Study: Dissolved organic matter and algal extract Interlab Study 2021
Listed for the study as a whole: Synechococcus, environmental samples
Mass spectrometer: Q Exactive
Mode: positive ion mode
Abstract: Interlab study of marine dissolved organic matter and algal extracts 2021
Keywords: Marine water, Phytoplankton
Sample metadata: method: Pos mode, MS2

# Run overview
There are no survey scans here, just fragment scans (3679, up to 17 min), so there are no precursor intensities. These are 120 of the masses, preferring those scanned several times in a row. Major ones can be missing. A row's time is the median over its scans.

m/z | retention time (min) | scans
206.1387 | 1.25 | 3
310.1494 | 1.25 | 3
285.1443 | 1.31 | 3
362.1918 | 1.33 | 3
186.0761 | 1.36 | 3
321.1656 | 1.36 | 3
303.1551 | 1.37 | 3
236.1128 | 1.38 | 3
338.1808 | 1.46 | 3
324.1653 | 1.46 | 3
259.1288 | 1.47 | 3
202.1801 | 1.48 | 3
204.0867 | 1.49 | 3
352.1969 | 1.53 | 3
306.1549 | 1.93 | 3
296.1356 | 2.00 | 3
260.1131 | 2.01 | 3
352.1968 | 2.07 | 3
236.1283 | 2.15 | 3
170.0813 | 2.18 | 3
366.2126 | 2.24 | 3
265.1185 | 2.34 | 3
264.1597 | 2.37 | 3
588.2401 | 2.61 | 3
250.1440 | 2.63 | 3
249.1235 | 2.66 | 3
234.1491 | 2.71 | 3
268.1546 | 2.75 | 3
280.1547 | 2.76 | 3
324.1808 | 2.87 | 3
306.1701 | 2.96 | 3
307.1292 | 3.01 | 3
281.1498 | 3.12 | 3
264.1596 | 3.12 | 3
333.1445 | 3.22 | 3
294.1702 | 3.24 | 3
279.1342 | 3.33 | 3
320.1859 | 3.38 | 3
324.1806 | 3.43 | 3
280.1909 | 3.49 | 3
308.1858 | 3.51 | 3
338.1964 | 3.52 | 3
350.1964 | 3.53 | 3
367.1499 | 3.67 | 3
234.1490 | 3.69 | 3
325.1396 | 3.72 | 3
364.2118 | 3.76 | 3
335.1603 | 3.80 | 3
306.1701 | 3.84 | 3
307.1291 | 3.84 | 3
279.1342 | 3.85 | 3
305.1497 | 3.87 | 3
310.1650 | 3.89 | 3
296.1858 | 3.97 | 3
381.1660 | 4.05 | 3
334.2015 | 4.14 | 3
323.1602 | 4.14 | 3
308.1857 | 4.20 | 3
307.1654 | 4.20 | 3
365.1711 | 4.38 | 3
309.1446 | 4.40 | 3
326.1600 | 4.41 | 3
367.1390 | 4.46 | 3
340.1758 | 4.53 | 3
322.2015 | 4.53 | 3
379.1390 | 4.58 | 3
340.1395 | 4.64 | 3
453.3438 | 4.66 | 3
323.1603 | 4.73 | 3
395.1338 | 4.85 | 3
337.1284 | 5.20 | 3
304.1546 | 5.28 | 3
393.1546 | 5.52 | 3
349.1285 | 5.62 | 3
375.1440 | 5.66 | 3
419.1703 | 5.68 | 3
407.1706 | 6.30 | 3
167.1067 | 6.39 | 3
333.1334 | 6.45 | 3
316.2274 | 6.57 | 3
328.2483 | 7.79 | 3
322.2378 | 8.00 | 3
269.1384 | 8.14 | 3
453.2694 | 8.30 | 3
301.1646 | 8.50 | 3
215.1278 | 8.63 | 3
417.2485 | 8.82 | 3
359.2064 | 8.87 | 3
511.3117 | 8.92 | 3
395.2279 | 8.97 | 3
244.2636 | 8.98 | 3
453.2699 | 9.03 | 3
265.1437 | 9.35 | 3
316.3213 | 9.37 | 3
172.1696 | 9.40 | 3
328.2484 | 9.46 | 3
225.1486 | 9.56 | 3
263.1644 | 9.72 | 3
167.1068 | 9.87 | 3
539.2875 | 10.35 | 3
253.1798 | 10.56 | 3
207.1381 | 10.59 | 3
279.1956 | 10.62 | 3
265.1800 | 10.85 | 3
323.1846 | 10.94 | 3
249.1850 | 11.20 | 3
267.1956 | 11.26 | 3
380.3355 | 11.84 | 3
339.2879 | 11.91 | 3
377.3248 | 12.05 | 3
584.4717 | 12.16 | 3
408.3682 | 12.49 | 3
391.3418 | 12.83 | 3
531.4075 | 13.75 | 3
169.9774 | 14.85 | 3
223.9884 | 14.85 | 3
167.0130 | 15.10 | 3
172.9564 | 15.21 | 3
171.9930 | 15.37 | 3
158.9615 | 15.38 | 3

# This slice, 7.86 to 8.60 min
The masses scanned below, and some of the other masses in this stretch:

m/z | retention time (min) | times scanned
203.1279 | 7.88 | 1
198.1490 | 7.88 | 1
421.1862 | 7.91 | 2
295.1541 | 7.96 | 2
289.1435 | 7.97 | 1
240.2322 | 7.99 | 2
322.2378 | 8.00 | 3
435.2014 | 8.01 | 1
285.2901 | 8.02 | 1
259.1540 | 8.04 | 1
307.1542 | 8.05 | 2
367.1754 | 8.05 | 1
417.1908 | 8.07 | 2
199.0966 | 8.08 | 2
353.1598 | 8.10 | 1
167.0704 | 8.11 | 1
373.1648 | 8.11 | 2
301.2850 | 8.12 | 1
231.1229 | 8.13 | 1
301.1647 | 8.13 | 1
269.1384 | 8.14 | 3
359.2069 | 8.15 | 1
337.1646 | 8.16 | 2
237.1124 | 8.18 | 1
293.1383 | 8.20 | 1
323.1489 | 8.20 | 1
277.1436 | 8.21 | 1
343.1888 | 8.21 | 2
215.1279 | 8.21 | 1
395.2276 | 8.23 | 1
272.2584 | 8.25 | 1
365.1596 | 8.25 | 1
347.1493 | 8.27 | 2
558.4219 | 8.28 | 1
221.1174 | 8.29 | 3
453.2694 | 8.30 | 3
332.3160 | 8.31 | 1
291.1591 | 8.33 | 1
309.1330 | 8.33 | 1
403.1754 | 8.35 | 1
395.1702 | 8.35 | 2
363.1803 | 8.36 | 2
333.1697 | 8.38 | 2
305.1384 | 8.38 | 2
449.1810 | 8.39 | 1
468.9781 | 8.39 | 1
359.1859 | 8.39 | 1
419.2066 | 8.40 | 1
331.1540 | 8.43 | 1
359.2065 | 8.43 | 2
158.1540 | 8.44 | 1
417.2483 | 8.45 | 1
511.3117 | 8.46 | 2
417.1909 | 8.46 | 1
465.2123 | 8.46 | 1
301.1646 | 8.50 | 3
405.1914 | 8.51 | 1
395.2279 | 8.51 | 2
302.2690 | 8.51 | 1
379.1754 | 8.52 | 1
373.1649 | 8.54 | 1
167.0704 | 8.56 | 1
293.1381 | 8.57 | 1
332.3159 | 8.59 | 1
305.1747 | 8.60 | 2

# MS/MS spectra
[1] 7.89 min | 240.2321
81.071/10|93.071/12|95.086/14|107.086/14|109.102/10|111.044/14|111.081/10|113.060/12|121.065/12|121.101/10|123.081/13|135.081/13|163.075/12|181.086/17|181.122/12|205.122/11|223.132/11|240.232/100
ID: Best ion formula, uncertain: C15H30NO+.

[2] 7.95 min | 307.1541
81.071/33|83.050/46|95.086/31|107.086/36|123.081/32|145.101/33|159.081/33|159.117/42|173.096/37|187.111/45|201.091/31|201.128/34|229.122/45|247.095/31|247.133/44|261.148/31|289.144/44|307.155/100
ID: Likely formula C17H22O5 ([M+H]+, ion C17H23O5+).
Peak formulas, by exact mass: 307.155 C17H23O5+ precursor; 289.144 C17H21O4+ (H2O lost); 229.122 C15H17O2+ (C2H6O3 lost); 201.128 C14H17O+; 201.091 C13H13O2+; 187.111 C13H15O+; 173.096 C12H13O+; 159.117 C12H15+; 159.081 C11H11O+; 145.101 C11H13+; 107.086 C8H11+; 95.086 C7H11+; 83.050 C5H7O+; 81.071 C6H9+

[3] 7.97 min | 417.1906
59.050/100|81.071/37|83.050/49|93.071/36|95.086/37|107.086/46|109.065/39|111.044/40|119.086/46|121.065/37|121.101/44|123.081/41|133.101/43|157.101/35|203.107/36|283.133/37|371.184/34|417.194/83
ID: Likely formula C23H28O7 ([M+H]+, ion C23H29O7+).
Peak formulas, by exact mass: 417.194 C23H29O7+ precursor; 283.133 C18H19O3+; 203.107 C13H15O2+; 157.101 C12H13+; 121.065 C8H9O+; 119.086 C9H11+; 111.044 C6H7O2+; 109.065 C7H9O+; 107.086 C8H11+; 95.086 C7H11+; 93.071 C7H9+; 83.050 C5H7O+; 81.071 C6H9+; 59.050 C3H7O+

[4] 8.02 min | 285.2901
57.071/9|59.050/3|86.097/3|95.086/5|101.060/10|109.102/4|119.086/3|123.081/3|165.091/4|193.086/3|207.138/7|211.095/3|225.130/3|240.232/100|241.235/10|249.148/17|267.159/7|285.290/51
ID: [M+H]+ of C17H36N2O; probably N-[3-(Dimethylamino)propyl]dodecanamide, CCCCCCCCCCCC(=O)NCCCN(C)C or a near isomer.
Peak formulas, by exact mass: 285.290 C17H37N2O+ precursor; 240.232 C15H30NO+ (C2H7N lost); 109.102 C8H13+; 95.086 C7H11+; 57.071 C4H9+
Candidates for C17H36N2O [M+H]+, with the chance of each: N-[3-(Dimethylamino)propyl]dodecanamide, CCCCCCCCCCCC(=O)NCCCN(C)C 0.22; something else 0.78

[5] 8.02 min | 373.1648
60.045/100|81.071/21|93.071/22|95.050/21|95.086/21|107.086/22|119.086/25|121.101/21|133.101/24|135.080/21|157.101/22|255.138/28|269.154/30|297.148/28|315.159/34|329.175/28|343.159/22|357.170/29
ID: Ion formula C21H25O6+; adduct and structure open. Another ion of the same compound would help confirm this.
Peak formulas, by exact mass: 329.175 C20H25O4+ (CO2 lost); 315.159 C19H23O4+ (C2H2O2 lost); 269.154 C18H21O2+; 255.138 C17H19O2+; 157.101 C12H13+; 135.080 C9H11O+; 119.086 C9H11+; 107.086 C8H11+; 95.086 C7H11+; 95.050 C6H7O+; 93.071 C7H9+; 81.071 C6H9+

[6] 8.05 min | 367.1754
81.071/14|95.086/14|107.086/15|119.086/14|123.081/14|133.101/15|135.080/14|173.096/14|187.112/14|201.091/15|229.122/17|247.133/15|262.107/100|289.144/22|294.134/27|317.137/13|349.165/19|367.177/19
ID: Likely formula C19H26O7 ([M+H]+, ion C19H27O7+).
Peak formulas, by exact mass: 367.177 C19H27O7+ precursor; 349.165 C19H25O6+ (H2O lost); 289.144 C17H21O4+ (C2H6O3 lost); 247.133 C15H19O3+; 201.091 C13H13O2+; 187.112 C13H15O+; 173.096 C12H13O+; 135.080 C9H11O+; 119.086 C9H11+; 107.086 C8H11+; 95.086 C7H11+; 81.071 C6H9+

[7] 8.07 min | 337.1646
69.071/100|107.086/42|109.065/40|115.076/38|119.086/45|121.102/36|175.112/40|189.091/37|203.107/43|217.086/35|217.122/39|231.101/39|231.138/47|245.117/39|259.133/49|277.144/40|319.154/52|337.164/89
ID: Likely formula C18H24O6 ([M+H]+, ion C18H25O6+).
Peak formulas, by exact mass: 337.164 C18H25O6+ precursor; 319.154 C18H23O5+ (H2O lost); 277.144 C16H21O4+ (C2H4O2 lost); 259.133 C16H19O3+ (C2H6O3 lost); 217.122 C14H17O2+; 217.086 C13H13O3+; 203.107 C13H15O2+; 189.091 C12H13O2+; 175.112 C12H15O+; 119.086 C9H11+; 115.076 C6H11O2+; 109.065 C7H9O+; 107.086 C8H11+; 69.071 C5H9+

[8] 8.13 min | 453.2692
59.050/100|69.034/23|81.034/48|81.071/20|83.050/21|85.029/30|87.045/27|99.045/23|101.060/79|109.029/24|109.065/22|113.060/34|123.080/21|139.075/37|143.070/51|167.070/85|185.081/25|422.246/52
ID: Likely formula C21H40O10 ([M+H]+, ion C21H41O10+). This scan alone may not settle the call.
Peak formulas, by exact mass: 185.081 C9H13O4+; 167.070 C9H11O3+; 143.070 C7H11O3+; 139.075 C8H11O2+; 113.060 C6H9O2+; 109.065 C7H9O+; 109.029 C6H5O2+; 101.060 C5H9O2+; 99.045 C5H7O2+; 87.045 C4H7O2+; 85.029 C4H5O2+; 83.050 C5H7O+; 81.071 C6H9+; 81.034 C5H5O+; 69.034 C4H5O+; 59.050 C3H7O+

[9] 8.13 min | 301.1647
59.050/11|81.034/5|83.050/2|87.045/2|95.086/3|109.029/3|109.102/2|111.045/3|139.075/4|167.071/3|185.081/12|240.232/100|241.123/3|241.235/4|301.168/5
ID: Best ion formula, uncertain: C15H25O6+. Some main peaks are unassigned, so the spectrum may be mixed.

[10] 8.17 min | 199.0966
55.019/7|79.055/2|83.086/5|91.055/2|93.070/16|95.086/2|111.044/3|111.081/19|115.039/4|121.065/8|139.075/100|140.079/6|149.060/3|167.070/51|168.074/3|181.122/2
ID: Likely formula C10H14O4 ([M+H]+, ion C10H15O4+).
Peak formulas, by exact mass: 167.070 C9H11O3+ (CH4O lost); 139.075 C8H11O2+ (C2H4O2 lost); 121.065 C8H9O+ (C2H6O3 lost); 115.039 C5H7O3+ (C5H8O lost); 111.081 C7H11O+ (C3H4O3 lost); 93.070 C7H9+; 83.086 C6H11+; 55.019 C3H3O+

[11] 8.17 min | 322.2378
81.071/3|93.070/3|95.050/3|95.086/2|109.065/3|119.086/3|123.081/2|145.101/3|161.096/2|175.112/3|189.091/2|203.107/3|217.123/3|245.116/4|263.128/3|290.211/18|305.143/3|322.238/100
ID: Likely formula C19H31NO3 ([M+H]+, ion C19H32NO3+).
Peak formulas, by exact mass: 322.238 C19H32NO3+ precursor; 290.211 C18H28NO2+ (CH4O lost); 175.112 C12H15O+; 161.096 C11H13O+; 145.101 C11H13+; 119.086 C9H11+; 109.065 C7H9O+; 95.086 C7H11+; 95.050 C6H7O+; 93.070 C7H9+; 81.071 C6H9+

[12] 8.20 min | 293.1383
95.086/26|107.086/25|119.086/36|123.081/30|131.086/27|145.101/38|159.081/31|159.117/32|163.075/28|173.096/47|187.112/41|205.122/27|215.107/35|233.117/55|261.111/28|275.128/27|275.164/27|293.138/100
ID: Ion formula C16H21O5+; adduct and structure open.
Peak formulas, by exact mass: 293.138 C16H21O5+ precursor; 275.128 C16H19O4+ (H2O lost); 215.107 C14H15O2+ (C2H6O3 lost); 205.122 C13H17O2+ (C3H4O3 lost); 187.112 C13H15O+; 173.096 C12H13O+; 163.075 C10H11O2+; 159.117 C12H15+; 159.081 C11H11O+; 145.101 C11H13+; 131.086 C10H11+; 119.086 C9H11+; 107.086 C8H11+; 95.086 C7H11+

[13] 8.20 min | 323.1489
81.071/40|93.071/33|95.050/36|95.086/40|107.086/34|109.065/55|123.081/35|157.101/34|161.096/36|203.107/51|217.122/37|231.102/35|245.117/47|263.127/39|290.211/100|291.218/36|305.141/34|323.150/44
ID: Likely formula C17H22O6 ([M+H]+, ion C17H23O6+).
Peak formulas, by exact mass: 323.150 C17H23O6+ precursor; 305.141 C17H21O5+ (H2O lost); 245.117 C15H17O3+ (C2H6O3 lost); 231.102 C14H15O3+ (C3H8O3 lost); 203.107 C13H15O2+; 161.096 C11H13O+; 157.101 C12H13+; 109.065 C7H9O+; 107.086 C8H11+; 95.086 C7H11+; 95.050 C6H7O+; 93.071 C7H9+; 81.071 C6H9+

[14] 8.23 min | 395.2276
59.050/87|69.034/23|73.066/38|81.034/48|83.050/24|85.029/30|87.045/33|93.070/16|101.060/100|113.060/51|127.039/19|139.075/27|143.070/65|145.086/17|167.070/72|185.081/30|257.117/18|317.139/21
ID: Best ion formula, uncertain: C18H35O9+.
Peak formulas, by exact mass: 185.081 C9H13O4+; 167.070 C9H11O3+; 145.086 C7H13O3+; 143.070 C7H11O3+; 139.075 C8H11O2+; 127.039 C6H7O3+; 113.060 C6H9O2+; 101.060 C5H9O2+; 93.070 C7H9+; 87.045 C4H7O2+; 85.029 C4H5O2+; 83.050 C5H7O+; 81.034 C5H5O+; 73.066 C4H9O+; 69.034 C4H5O+; 59.050 C3H7O+

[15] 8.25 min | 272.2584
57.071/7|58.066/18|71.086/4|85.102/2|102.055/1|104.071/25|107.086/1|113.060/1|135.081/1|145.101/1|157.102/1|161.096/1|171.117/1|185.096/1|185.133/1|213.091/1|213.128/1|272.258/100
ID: [M+H]+ of C16H33NO2; probably 2-(Dodecyldimethylammonio)acetate, CCCCCCCCCCCC[N+](C)(C)CC(=O)[O-] or a near isomer. Class: Carboxylic acids and derivatives.
Peak formulas, by exact mass: 272.258 C16H34NO2+ precursor; 104.071 C4H10NO2+; 85.102 C6H13+; 71.086 C5H11+; 58.066 C3H8N+; 57.071 C4H9+

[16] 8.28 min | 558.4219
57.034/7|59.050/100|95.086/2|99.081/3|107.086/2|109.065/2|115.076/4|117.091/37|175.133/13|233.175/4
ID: [M+NH4]+ of C27H56O10, probably PPG (9), CC(O)COC(C)COC(C)COC(C)COC(C)COC(C)COC(C)COC(C)COC(C)CO. Class: Organooxygen compounds.
Peak formulas, by exact mass: 175.133 C9H19O3+; 117.091 C6H13O2+; 59.050 C3H7O+; 57.034 C3H5O+
Candidates for C27H56O10 [M+NH4]+, with the chance of each: PPG (9), CC(O)COC(C)COC(C)COC(C)COC(C)COC(C)COC(C)COC(C)COC(C)CO 0.89; something else 0.11

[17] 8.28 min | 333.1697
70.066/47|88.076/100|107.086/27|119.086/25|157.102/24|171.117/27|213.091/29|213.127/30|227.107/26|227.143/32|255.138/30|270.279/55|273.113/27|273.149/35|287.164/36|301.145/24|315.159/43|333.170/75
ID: Precursor loses H2O to 315.159, CH2O2 to 287.164, C2H4O2 to 273.149, C6H10O5 to 171.117. By mass alone: 171.117 C13H15+, 157.102 C12H13+, 119.086 C9H11+, 107.086 C8H11+, 88.076 C4H10NO+, 70.066 C4H8N+. Commonly read as 70.066 (proline immonium), though other structures fit. No confident formula. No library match.

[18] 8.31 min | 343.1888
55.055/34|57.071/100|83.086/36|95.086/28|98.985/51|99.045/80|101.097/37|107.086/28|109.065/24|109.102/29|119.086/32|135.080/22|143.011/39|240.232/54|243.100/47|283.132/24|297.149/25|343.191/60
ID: Tentatively bis(2-butoxyethyl) 2-hydroxyethyl phosphate, CCCCOCCOP(=O)(OCCO)OCCOCCCC or a related isomer (C14H31O7P, [M+H]+).
Peak formulas, by exact mass: 343.191 C14H32O7P+ precursor; 283.132 C11H24O6P+ (C3H8O lost); 243.100 C8H20O6P+; 143.011 C2H8O5P+; 135.080 C9H11O+; 119.086 C9H11+; 109.102 C8H13+; 109.065 C7H9O+; 107.086 C8H11+; 101.097 C6H13O+; 99.045 C5H7O2+; 98.985 H4O4P+; 95.086 C7H11+; 83.086 C6H11+; 57.071 C4H9+; 55.055 C4H7+
Candidates for C14H31O7P [M+H]+, with the chance of each: bis(2-butoxyethyl) 2-hydroxyethyl phosphate, CCCCOCCOP(=O)(OCCO)OCCOCCCC 0.34; something else 0.66

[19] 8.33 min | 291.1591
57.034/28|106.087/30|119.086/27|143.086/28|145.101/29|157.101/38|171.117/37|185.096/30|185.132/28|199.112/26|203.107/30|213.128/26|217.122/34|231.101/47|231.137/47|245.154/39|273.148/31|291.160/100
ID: Ion formula C17H23O4+; adduct and structure open.
Peak formulas, by exact mass: 291.160 C17H23O4+ precursor; 273.148 C17H21O3+ (H2O lost); 245.154 C16H21O2+ (CH2O2 lost); 217.122 C14H17O2+ (C3H6O2 lost); 213.128 C15H17O+ (C2H6O3 lost); 203.107 C13H15O2+ (C4H8O2 lost); 199.112 C14H15O+ (C3H8O3 lost); 185.132 C14H17+; 185.096 C13H13O+; 171.117 C13H15+; 157.101 C12H13+; 145.101 C11H13+; 143.086 C11H11+; 119.086 C9H11+; 57.034 C3H5O+

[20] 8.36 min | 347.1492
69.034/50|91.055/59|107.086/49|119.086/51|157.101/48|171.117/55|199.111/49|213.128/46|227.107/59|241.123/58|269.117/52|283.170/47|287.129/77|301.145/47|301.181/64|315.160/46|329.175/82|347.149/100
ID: Ion formula C19H23O6+; adduct and structure open.
Peak formulas, by exact mass: 347.149 C19H23O6+ precursor; 301.145 C18H21O4+ (CH2O2 lost); 287.129 C17H19O4+ (C2H4O2 lost); 269.117 C17H17O3+ (C2H6O3 lost); 241.123 C16H17O2+; 227.107 C15H15O2+; 213.128 C15H17O+; 171.117 C13H15+; 157.101 C12H13+; 119.086 C9H11+; 107.086 C8H11+; 91.055 C7H7+; 69.034 C4H5O+

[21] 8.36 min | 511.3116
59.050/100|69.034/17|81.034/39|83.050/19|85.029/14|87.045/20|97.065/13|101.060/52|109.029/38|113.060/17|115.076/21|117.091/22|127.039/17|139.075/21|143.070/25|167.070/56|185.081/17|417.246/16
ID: Best ion formula, uncertain: C24H47O11+.
Peak formulas, by exact mass: 185.081 C9H13O4+; 167.070 C9H11O3+; 143.070 C7H11O3+; 139.075 C8H11O2+; 127.039 C6H7O3+; 117.091 C6H13O2+; 115.076 C6H11O2+; 113.060 C6H9O2+; 109.029 C6H5O2+; 101.060 C5H9O2+; 97.065 C6H9O+; 87.045 C4H7O2+; 85.029 C4H5O2+; 83.050 C5H7O+; 81.034 C5H5O+; 69.034 C4H5O+; 59.050 C3H7O+

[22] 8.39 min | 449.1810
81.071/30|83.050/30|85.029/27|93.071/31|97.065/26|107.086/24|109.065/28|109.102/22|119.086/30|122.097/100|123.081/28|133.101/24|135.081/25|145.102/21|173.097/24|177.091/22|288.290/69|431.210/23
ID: By mass alone: 145.102 C11H13+, 135.081 C9H11O+, 122.097 C8H12N+, 119.086 C9H11+, 109.102 C8H13+, 109.065 C7H9O+, 107.086 C8H11+, 97.065 C6H9O+, 93.071 C7H9+, 85.029 C4H5O2+, 83.050 C5H7O+, 81.071 C6H9+. No confident formula. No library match.

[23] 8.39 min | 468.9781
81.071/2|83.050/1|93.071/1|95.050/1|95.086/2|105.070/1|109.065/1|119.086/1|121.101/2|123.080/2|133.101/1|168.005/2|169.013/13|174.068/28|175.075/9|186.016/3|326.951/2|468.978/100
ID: By mass alone: 119.086 C9H11+, 95.086 C7H11+, 95.050 C6H7O+, 93.071 C7H9+, 81.071 C6H9+. No confident formula. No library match.

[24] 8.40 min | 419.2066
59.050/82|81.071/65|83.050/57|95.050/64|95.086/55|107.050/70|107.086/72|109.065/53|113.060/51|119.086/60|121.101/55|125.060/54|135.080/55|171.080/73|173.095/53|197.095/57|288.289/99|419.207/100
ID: Likely formula C23H30O7 ([M+H]+, ion C23H31O7+).
Peak formulas, by exact mass: 419.207 C23H31O7+ precursor; 135.080 C9H11O+; 125.060 C7H9O2+; 119.086 C9H11+; 113.060 C6H9O2+; 109.065 C7H9O+; 107.086 C8H11+; 107.050 C7H7O+; 95.086 C7H11+; 95.050 C6H7O+; 83.050 C5H7O+; 81.071 C6H9+; 59.050 C3H7O+

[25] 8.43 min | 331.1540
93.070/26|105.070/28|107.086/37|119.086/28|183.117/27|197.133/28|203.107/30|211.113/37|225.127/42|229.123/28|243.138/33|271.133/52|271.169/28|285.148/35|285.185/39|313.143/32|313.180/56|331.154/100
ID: Ion formula C19H23O5+; adduct and structure open.
Peak formulas, by exact mass: 331.154 C19H23O5+ precursor; 313.143 C19H21O4+ (H2O lost); 285.148 C18H21O3+ (CH2O2 lost); 271.133 C17H19O3+ (C2H4O2 lost); 243.138 C16H19O2+ (C3H4O3 lost); 229.123 C15H17O2+; 225.127 C16H17O+; 211.113 C15H15O+; 203.107 C13H15O2+; 197.133 C15H17+; 183.117 C14H15+; 119.086 C9H11+; 107.086 C8H11+; 105.070 C8H9+; 93.070 C7H9+

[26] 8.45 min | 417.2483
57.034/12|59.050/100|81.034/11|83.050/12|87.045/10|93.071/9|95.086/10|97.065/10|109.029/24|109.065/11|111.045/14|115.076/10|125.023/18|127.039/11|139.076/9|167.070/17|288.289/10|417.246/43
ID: Best ion formula, uncertain: C21H37O8+.
Peak formulas, by exact mass: 417.246 C21H37O8+ precursor; 167.070 C9H11O3+; 139.076 C8H11O2+; 127.039 C6H7O3+; 125.023 C6H5O3+; 115.076 C6H11O2+; 111.045 C6H7O2+; 109.065 C7H9O+; 109.029 C6H5O2+; 97.065 C6H9O+; 95.086 C7H11+; 93.071 C7H9+; 87.045 C4H7O2+; 83.050 C5H7O+; 81.034 C5H5O+; 59.050 C3H7O+; 57.034 C3H5O+

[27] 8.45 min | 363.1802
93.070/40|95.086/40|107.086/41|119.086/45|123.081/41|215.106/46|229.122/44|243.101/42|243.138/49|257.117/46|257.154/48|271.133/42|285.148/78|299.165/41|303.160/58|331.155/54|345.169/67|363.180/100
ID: Likely formula C20H26O6 ([M+H]+, ion C20H27O6+).
Peak formulas, by exact mass: 363.180 C20H27O6+ precursor; 331.155 C19H23O5+ (CH4O lost); 303.160 C18H23O4+ (C2H4O2 lost); 299.165 C19H23O3+ (CH2O2 + H2O lost); 285.148 C18H21O3+ (C2H6O3 lost); 271.133 C17H19O3+ (C3H8O3 lost); 257.154 C17H21O2+; 257.117 C16H17O3+; 243.138 C16H19O2+; 119.086 C9H11+; 107.086 C8H11+; 95.086 C7H11+; 93.070 C7H9+

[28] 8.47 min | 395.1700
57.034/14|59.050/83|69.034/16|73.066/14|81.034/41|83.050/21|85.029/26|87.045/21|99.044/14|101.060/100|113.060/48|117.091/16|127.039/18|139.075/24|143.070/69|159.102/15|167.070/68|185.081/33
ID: Likely formula C20H26O8 ([M+H]+, ion C20H27O8+).
Peak formulas, by exact mass: 185.081 C9H13O4+; 167.070 C9H11O3+; 159.102 C8H15O3+; 143.070 C7H11O3+; 139.075 C8H11O2+; 127.039 C6H7O3+; 117.091 C6H13O2+; 113.060 C6H9O2+; 101.060 C5H9O2+; 99.044 C5H7O2+; 87.045 C4H7O2+; 85.029 C4H5O2+; 83.050 C5H7O+; 81.034 C5H5O+; 73.066 C4H9O+; 69.034 C4H5O+; 59.050 C3H7O+; 57.034 C3H5O+

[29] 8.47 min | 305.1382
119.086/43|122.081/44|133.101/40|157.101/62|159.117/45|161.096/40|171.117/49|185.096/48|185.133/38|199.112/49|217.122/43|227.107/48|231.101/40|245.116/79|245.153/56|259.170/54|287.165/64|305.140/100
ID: Ion formula C17H21O5+; adduct and structure open.
Peak formulas, by exact mass: 305.140 C17H21O5+ precursor; 227.107 C15H15O2+ (C2H6O3 lost); 199.112 C14H15O+; 185.133 C14H17+; 185.096 C13H13O+; 171.117 C13H15+; 161.096 C11H13O+; 159.117 C12H15+; 157.101 C12H13+; 119.086 C9H11+

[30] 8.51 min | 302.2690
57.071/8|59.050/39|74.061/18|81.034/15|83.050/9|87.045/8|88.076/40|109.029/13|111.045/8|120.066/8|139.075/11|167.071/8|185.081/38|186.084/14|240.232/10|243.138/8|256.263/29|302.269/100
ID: [M+H]+ of C17H35NO3; probably CCCCCCCCCCCCCNC(C(=O)O)C(C)O or a near isomer.
Peak formulas, by exact mass: 302.269 C17H36NO3+ precursor; 256.263 C16H34NO+ (CH2O2 lost); 240.232 C15H30NO+ (C2H6O2 lost); 139.075 C8H11O2+; 120.066 C4H10NO3+; 111.045 C6H7O2+; 88.076 C4H10NO+; 87.045 C4H7O2+; 83.050 C5H7O+; 81.034 C5H5O+; 74.061 C3H8NO+; 59.050 C3H7O+; 57.071 C4H9+
Candidates for C17H35NO3 [M+H]+, with the chance of each: CCCCCCCCCCCCCNC(C(=O)O)C(C)O 0.23; something else 0.77

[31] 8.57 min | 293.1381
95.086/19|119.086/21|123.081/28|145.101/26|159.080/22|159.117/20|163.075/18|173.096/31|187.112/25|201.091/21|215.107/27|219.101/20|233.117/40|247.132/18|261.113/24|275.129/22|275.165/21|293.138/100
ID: Ion formula C16H21O5+; adduct and structure open.
Peak formulas, by exact mass: 293.138 C16H21O5+ precursor; 275.129 C16H19O4+ (H2O lost); 261.113 C15H17O4+ (CH4O lost); 215.107 C14H15O2+ (C2H6O3 lost); 201.091 C13H13O2+ (C3H8O3 lost); 187.112 C13H15O+; 173.096 C12H13O+; 163.075 C10H11O2+; 159.117 C12H15+; 159.080 C11H11O+; 145.101 C11H13+; 119.086 C9H11+; 95.086 C7H11+

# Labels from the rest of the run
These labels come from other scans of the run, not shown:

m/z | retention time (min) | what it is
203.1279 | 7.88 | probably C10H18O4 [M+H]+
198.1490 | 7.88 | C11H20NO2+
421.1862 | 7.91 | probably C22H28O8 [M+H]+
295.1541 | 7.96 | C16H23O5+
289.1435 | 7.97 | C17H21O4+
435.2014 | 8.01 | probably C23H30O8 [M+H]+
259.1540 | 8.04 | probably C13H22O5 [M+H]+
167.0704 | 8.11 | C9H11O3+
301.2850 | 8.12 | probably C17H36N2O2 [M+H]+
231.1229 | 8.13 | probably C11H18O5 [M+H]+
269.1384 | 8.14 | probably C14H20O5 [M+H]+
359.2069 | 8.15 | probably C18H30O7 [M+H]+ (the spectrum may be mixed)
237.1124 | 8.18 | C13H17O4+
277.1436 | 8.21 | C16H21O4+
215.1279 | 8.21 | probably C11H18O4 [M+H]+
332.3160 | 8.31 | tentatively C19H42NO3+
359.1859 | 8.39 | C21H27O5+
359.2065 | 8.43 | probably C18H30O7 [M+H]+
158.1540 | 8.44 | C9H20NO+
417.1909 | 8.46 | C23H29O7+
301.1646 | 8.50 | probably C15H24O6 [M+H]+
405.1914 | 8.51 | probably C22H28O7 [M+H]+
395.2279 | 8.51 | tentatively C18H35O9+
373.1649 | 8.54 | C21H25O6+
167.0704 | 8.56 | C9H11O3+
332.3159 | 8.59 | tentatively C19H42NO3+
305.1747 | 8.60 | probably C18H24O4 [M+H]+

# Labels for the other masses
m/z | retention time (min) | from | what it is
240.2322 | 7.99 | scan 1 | tentatively C15H30NO+
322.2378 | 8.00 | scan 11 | probably C19H31NO3 [M+H]+
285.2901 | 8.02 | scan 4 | likely N-[3-(Dimethylamino)propyl]dodecanamide or an isomer, C17H36N2O [M+H]+, usually a lab contaminant
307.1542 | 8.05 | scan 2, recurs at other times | probably C17H22O5 [M+H]+ (perhaps background, or a peak's tail)
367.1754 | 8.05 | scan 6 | probably C19H26O7 [M+H]+
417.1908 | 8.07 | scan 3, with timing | probably [M+H-H2O]+ of the molecule that gives 435.2014 (C23H30O8)
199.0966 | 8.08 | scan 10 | probably C10H14O4 [M+H]+
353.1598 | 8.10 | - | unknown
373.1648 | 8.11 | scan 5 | probably C21H25O6+
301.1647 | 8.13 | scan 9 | tentatively C15H25O6+ (the spectrum may be mixed)
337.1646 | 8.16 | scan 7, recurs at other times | probably C18H24O6 [M+H]+ (perhaps background, or a peak's tail)
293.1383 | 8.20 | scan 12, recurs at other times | C16H21O5+ (perhaps background, or a peak's tail)
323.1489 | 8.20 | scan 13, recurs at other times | probably C17H22O6 [M+H]+ (perhaps background, or a peak's tail)
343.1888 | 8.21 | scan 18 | tentatively bis(2-butoxyethyl) 2-hydroxyethyl phosphate or an isomer, C14H31O7P [M+H]+, usually a lab contaminant
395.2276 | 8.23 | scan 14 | tentatively C18H35O9+
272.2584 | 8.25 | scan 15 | likely 2-(Dodecyldimethylammonio)acetate or an isomer, C16H33NO2 [M+H]+, usually a lab contaminant
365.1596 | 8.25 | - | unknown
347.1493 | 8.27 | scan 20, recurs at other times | C19H23O6+ (perhaps background, or a peak's tail)
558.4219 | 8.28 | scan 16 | likely PPG (9), C27H56O10 [M+NH4]+, usually a lab contaminant
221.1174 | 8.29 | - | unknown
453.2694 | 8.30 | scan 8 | probably C21H40O10 [M+H]+
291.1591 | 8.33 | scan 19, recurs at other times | C17H23O4+ (perhaps background, or a peak's tail)
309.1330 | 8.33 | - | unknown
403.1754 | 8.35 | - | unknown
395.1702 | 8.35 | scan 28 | probably C20H26O8 [M+H]+
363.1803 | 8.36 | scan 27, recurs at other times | probably C20H26O6 [M+H]+ (perhaps background, or a peak's tail)
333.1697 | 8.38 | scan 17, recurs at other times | unknown (perhaps background, or a peak's tail)
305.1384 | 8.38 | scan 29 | C17H21O5+
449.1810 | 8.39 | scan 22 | unknown
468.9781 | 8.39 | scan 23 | unknown
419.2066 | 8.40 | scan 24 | probably C23H30O7 [M+H]+
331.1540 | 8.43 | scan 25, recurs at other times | C19H23O5+ (perhaps background, or a peak's tail)
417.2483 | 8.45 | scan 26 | tentatively C21H37O8+
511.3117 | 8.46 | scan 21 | tentatively C24H47O11+
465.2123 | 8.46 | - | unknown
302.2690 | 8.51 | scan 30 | likely CCCCCCCCCCCCCNC(C(=O)O)C(C)O or an isomer, C17H35NO3 [M+H]+
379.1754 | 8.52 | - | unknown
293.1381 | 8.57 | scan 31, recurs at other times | C16H21O5+ (perhaps background, or a peak's tail)

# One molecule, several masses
- At 8.01 min, 2 masses probably come from one molecule, C23H30O8: 435.2014 [M+H]+ and 417.1908 [M+H-H2O]+.